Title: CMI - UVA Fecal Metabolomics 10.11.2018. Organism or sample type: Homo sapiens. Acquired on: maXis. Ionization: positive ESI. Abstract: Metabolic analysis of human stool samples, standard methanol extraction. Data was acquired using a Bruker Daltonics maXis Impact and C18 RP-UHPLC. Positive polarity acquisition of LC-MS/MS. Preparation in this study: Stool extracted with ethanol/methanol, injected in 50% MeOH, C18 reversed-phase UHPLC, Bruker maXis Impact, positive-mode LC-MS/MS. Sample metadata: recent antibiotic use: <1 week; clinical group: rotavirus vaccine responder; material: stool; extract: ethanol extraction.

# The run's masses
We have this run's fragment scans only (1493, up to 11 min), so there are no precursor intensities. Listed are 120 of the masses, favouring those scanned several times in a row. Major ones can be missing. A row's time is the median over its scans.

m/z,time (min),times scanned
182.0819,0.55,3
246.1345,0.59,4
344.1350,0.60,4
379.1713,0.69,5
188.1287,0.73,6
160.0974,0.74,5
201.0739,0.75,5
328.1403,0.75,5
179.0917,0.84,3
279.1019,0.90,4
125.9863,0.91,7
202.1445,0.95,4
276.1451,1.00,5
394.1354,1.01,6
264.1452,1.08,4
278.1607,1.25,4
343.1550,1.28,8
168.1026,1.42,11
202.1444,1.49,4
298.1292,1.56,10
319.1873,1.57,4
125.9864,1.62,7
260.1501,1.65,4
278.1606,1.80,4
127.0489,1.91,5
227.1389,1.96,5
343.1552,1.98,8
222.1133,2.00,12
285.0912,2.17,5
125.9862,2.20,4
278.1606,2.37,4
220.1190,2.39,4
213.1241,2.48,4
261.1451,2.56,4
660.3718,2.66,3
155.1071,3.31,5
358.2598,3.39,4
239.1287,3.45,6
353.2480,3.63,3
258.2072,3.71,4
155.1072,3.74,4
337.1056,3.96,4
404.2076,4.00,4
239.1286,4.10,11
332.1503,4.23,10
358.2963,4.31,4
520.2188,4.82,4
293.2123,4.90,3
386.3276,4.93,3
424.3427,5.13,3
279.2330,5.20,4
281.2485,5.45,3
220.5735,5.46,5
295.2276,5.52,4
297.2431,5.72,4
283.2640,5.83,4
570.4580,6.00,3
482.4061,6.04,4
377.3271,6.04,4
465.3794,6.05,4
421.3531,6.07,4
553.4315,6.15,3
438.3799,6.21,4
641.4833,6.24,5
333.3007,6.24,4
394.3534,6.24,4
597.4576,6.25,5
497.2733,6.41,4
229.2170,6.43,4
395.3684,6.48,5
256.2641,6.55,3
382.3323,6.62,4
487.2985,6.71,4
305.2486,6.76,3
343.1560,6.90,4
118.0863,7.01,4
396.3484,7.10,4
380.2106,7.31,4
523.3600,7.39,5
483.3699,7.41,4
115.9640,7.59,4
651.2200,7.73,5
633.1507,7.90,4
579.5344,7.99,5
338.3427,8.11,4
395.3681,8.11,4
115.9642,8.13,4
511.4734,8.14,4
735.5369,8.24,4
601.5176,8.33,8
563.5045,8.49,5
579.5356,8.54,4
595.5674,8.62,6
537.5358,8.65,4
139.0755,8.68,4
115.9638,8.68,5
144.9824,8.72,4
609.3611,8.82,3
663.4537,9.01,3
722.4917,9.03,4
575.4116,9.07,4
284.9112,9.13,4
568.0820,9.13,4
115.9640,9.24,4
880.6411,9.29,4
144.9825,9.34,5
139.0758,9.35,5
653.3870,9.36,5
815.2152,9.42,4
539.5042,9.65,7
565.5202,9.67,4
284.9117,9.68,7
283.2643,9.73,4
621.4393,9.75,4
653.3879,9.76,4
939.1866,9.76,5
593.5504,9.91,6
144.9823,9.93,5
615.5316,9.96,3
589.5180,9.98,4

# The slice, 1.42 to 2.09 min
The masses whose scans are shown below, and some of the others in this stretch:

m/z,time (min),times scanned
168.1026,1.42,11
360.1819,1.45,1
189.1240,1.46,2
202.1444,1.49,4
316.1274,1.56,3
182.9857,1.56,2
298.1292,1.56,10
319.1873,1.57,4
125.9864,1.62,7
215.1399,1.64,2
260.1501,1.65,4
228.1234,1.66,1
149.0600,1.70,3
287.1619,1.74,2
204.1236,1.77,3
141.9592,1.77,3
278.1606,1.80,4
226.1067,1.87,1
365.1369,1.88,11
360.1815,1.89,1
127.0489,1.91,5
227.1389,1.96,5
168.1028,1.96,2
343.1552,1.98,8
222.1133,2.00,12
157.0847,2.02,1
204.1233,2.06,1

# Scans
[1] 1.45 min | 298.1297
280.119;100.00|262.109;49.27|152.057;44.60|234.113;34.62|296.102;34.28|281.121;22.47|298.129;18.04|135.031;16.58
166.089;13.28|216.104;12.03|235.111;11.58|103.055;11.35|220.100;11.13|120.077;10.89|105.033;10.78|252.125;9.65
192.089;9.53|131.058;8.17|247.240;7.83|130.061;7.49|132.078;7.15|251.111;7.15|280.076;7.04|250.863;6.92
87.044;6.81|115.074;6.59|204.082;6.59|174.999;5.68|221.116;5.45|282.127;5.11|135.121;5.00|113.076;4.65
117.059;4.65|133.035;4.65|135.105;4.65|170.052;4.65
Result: Ion C14H20NO6+, likely [M+H]+ of C14H19NO6; structure open. Confidence 0.93.
Annotated peaks: 298.129: C14H20NO6+ precursor; 280.119: C14H18NO5+; 262.109: C14H16NO4+; 252.125: C13H18NO4+; 234.113: C13H16NO3+; 221.116: C13H17O3+; 152.057: C4H10NO5+; 135.031: C7H5NO2+•; 105.033: C7H5O+; 103.055: C8H7+; 87.044: C4H7O2+
Candidates for C14H19NO6 [M+H]+, with the chance of each: 22% O=C(O)C(Cc1ccccc1)NCC1(O)OCC(O)C1O; 10% O=C(O)C(Cc1ccccc1)NCC(=O)C(O)C(O)CO; 68% none of these

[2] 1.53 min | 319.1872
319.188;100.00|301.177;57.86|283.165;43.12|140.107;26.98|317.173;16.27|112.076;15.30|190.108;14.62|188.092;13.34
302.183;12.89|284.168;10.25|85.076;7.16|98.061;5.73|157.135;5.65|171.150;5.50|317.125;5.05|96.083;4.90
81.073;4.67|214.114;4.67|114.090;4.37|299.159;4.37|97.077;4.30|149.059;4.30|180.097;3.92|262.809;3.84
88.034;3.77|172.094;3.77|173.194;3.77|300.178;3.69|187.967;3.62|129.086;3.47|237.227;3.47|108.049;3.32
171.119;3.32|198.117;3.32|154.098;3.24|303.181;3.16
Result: Level 4: C14H26N2O6 | [M+H]+.
Annotated peaks: 319.188: C14H27N2O6+ precursor; 301.177: C14H25N2O5+; 283.165: C14H23N2O4+; 190.108: C8H16NO4+; 188.092: C8H14NO4+; 171.150: C9H19N2O+; 149.059: C9H9O2+; 140.107: C8H14NO+; 112.076: C6H10NO+; 98.061: C5H8NO+; 97.077: C5H9N2+; 85.076: C4H9N2+

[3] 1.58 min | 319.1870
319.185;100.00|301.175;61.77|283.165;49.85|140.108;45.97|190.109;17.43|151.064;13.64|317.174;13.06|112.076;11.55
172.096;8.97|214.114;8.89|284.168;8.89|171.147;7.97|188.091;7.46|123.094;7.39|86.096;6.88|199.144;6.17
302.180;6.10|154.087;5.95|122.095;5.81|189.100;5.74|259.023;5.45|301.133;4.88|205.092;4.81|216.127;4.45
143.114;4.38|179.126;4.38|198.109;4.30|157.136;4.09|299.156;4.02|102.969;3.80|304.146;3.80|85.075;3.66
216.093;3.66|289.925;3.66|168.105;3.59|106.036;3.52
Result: Ion formula probably C14H27N2O6+. Confidence 0.52.
Annotated peaks: 319.185: C14H27N2O6+ precursor; 301.175: C14H25N2O5+; 283.165: C14H23N2O4+; 199.144: C10H19N2O2+; 190.109: C11H14N2O+•; 188.091: C8H14NO4+; 172.096: C8H14NO3+; 154.087: C8H12NO2+; 151.064: C8H9NO2+•; 140.108: C8H14NO+; 112.076: C6H10NO+; 86.096: C5H12N+

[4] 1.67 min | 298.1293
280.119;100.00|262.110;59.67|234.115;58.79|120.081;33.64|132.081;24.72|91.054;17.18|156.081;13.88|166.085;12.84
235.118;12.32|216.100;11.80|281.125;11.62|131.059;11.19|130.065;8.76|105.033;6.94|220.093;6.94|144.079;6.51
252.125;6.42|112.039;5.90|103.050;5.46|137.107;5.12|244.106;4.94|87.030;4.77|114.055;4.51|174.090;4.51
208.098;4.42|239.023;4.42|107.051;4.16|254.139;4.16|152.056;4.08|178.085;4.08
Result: Ion C14H20NO6+, likely [M+H]+ of C14H19NO6; structure open. Confidence 0.94.
Annotated peaks: 280.119: C14H18NO5+; 254.139: C13H20NO4+; 252.125: C13H18NO4+; 208.098: C11H14NO3+; 178.085: C10H12NO2+; 166.085: C9H12NO2+; 156.081: C11H10N+; 152.056: C4H10NO5+; 132.081: C9H10N+; 130.065: C9H8N+; 120.081: C8H10N+; 114.055: C5H8NO2+; 112.039: C5H6NO2+; 105.033: C7H5O+; 91.054: C7H7+
Candidates for C14H19NO6 [M+H]+, with the chance of each: 24% O=C(O)C(Cc1ccccc1)NCC1(O)OCC(O)C1O; 19% O=C(O)C(Cc1ccccc1)NCC(=O)C(O)C(O)CO; 57% none of these

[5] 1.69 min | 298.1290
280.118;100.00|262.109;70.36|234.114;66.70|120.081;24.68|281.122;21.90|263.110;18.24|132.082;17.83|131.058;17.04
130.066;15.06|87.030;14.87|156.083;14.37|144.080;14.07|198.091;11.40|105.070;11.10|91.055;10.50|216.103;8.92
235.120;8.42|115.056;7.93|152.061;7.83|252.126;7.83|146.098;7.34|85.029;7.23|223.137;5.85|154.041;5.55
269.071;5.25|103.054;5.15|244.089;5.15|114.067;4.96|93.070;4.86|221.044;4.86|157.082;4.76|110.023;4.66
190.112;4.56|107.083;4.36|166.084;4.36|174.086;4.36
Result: Ion C14H20NO6+, likely [M+H]+ of C14H19NO6; structure open. Confidence 0.94.
Annotated peaks: 280.118: C14H18NO5+; 262.109: C14H16NO4+; 234.114: C13H16NO3+; 221.044: C11H9O5+; 216.103: C13H14NO2+; 198.091: C13H12NO+; 132.082: C9H10N+; 130.066: C9H8N+; 120.081: C8H10N+; 110.023: C5H4NO2+; 105.070: C8H9+; 103.054: C8H7+; 93.070: C7H9+; 91.055: C7H7+; 85.029: C4H5O2+
Candidates for C14H19NO6 [M+H]+, with the chance of each: 24% O=C(O)C(Cc1ccccc1)NCC1(O)OCC(O)C1O; 19% O=C(O)C(Cc1ccccc1)NCC(=O)C(O)C(O)CO; 57% none of these

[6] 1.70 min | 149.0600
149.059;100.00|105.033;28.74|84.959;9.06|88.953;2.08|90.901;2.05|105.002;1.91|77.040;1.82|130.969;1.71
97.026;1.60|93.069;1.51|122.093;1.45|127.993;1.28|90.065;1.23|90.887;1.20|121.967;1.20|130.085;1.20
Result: Ion C9H9O2+, likely [M+H]+ of C9H8O2; structure open. Confidence 0.90.
Annotated peaks: 149.059: C9H9O2+ precursor; 105.033: C7H5O+; 93.069: C7H9+
Candidates for C9H8O2 [M+H]+, with the chance of each: 13% Vinyl benzoate, C=COC(=O)c1ccccc1; 9% 2,4-benzodioxepine, C1=c2ccccc2=COCO1; 78% none of these

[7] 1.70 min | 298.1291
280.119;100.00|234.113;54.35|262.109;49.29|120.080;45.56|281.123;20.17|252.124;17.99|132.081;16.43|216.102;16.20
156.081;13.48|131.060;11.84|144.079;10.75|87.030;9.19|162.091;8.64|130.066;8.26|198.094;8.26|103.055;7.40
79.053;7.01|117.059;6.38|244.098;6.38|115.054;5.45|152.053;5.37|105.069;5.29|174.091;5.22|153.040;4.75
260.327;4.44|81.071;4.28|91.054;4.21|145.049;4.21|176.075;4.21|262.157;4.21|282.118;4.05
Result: Ion C14H20NO6+, likely [M+H]+ of C14H19NO6; structure open. Confidence 0.95. Class: Carboxylic acids and derivatives.
Annotated peaks: 280.119: C14H18NO5+; 262.109: C14H16NO4+; 252.124: C13H18NO4+; 244.098: C14H14NO3+; 234.113: C13H16NO3+; 216.102: C13H14NO2+; 174.091: C11H12NO+; 162.091: C10H12NO+; 156.081: C11H10N+; 153.040: C4H9O6+; 145.049: C6H9O4+; 132.081: C9H10N+; 130.066: C9H8N+; 120.080: C8H10N+; 115.054: C9H7+; 105.069: C8H9+; 103.055: C8H7+; 91.054: C7H7+; 81.071: C6H9+; 79.053: C6H7+
Candidates for C14H19NO6 [M+H]+, with the chance of each: 24% O=C(O)C(Cc1ccccc1)NCC1(O)OCC(O)C1O; 19% O=C(O)C(Cc1ccccc1)NCC(=O)C(O)C(O)CO; 57% none of these

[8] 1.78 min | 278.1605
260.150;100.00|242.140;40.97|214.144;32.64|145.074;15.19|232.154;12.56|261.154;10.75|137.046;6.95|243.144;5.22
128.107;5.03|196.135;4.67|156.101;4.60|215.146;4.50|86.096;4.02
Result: Ion C12H24NO6+, likely [M+H]+ of C12H23NO6; structure open. Confidence 0.98.
Annotated peaks: 260.150: C12H22NO5+; 242.140: C12H20NO4+; 232.154: C11H22NO4+; 214.144: C11H20NO3+; 196.135: C11H18NO2+; 156.101: C8H14NO2+; 128.107: C7H14NO+; 86.096: C5H12N+

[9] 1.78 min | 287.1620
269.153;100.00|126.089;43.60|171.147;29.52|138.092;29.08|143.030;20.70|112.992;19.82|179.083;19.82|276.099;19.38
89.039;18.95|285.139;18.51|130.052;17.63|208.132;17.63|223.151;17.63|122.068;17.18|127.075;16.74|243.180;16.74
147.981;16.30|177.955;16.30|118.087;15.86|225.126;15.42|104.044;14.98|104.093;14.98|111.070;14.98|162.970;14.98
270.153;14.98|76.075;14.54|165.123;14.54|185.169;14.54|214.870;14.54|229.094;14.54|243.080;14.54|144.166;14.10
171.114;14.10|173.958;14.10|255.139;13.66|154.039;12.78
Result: Small ions: 118.087 C5H12NO2+, 89.039 C7H5+, 76.075 C3H10NO+. No confident formula. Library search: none.

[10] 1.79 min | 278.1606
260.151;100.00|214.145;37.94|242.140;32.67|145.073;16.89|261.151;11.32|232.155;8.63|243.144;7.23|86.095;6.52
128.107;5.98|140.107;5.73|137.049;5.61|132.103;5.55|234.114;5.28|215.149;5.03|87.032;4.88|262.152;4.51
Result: Ion C12H24NO6+, likely [M+H]+ of C12H23NO6; structure open. Confidence 0.97.
Annotated peaks: 260.151: C12H22NO5+; 242.140: C12H20NO4+; 232.155: C11H22NO4+; 214.145: C11H20NO3+; 140.107: C8H14NO+; 132.103: C6H14NO2+; 128.107: C7H14NO+

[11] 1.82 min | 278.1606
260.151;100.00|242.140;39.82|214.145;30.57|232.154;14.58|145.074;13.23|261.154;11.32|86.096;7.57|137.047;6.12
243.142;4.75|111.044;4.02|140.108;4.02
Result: Ion C12H24NO6+, likely [M+H]+ of C12H23NO6; structure open. Confidence 0.97.
Annotated peaks: 260.151: C12H22NO5+; 242.140: C12H20NO4+; 232.154: C11H22NO4+; 214.145: C11H20NO3+; 140.108: C8H14NO+; 111.044: C6H7O2+; 86.096: C5H12N+

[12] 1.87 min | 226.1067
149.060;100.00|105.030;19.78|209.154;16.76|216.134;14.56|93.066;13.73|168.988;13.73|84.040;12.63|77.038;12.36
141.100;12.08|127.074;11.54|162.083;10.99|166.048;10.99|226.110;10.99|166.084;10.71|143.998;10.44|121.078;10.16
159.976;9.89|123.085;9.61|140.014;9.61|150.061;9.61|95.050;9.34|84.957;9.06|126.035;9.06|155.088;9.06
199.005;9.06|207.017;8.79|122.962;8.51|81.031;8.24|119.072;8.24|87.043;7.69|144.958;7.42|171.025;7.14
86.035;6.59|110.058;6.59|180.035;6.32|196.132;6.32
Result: Small ions: 95.050 C6H7O+, 77.038 C6H5+. No confident formula. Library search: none.

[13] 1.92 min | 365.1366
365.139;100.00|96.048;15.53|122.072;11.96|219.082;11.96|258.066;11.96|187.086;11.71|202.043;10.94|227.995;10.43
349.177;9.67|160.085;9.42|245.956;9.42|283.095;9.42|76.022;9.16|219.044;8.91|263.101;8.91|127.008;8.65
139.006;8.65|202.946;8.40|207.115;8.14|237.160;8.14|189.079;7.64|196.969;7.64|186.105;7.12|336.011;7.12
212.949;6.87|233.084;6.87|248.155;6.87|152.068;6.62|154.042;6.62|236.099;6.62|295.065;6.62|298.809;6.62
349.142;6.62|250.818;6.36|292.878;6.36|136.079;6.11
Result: Ion formula probably C20H22NaO5+. A better scan would help confirm this.

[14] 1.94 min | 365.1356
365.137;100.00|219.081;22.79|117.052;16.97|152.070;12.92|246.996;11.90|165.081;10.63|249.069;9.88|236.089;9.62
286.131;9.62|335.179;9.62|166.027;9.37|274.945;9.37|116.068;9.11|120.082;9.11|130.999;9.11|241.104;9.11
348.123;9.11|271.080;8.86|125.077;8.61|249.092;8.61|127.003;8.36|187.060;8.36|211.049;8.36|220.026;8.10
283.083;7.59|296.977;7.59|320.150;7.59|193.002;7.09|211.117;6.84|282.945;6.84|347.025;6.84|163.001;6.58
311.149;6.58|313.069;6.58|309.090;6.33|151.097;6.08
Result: Small ions: 127.003 C5H3O4+, 120.082 C8H10N+. No confident formula. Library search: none.

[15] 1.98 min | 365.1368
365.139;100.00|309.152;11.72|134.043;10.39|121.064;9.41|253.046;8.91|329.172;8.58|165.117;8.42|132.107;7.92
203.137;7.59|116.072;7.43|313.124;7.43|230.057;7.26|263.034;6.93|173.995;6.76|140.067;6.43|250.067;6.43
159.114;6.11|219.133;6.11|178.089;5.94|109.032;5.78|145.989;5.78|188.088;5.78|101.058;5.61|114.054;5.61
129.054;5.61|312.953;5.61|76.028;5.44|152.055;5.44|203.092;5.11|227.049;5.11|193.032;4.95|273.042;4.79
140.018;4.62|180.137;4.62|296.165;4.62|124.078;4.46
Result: Ion formula probably C20H22NaO5+. A better scan would help confirm this.

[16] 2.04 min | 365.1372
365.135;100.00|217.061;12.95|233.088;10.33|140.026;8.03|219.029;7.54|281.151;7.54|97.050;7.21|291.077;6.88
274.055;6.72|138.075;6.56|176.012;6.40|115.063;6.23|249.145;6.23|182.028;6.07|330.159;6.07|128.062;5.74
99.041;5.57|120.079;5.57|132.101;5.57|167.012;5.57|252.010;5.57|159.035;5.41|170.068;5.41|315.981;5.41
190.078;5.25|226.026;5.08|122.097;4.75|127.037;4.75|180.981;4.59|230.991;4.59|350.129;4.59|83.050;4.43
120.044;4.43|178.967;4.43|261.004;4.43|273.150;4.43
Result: Small ions: 122.097 C8H12N+, 97.050 C3H5N4+, 83.050 C5H7O+. No confident formula. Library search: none.

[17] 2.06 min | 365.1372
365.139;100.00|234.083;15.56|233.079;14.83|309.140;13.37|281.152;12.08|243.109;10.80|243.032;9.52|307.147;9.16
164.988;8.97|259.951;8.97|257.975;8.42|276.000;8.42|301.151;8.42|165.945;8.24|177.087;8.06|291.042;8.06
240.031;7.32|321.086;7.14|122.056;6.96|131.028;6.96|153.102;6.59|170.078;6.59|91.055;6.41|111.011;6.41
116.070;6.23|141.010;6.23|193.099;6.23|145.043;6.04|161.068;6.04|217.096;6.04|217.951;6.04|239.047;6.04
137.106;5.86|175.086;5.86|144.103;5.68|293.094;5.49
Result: Ion formula probably C20H22NaO5+. A better scan would help confirm this.

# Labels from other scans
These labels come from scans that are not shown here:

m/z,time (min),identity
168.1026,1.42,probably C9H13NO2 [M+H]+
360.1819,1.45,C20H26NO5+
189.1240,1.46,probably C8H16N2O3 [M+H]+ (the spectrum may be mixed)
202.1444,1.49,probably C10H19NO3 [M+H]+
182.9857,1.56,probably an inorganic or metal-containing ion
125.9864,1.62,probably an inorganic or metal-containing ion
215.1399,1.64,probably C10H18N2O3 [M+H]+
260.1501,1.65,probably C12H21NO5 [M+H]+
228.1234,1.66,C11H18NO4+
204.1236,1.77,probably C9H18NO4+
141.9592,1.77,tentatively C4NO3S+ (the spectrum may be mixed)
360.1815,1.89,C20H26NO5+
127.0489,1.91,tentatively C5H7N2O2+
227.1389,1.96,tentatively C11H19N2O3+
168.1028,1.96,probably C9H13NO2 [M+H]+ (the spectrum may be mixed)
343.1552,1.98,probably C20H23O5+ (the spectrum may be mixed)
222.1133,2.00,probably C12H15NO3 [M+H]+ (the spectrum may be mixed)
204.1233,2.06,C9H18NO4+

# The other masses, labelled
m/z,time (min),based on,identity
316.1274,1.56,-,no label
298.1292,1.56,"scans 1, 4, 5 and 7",probably C14H19NO6 [M+H]+
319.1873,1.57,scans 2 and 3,probably C14H26N2O6 [M+H]+
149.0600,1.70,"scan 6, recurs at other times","probably C9H8O2 [M+H]+ (perhaps background, or a peak's tail)"
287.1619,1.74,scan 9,no label
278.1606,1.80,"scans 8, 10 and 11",probably C12H23NO6 [M+H]+
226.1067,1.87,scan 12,no label
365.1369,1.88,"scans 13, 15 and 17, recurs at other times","tentatively C20H22NaO5+ (perhaps background, or a peak's tail)"
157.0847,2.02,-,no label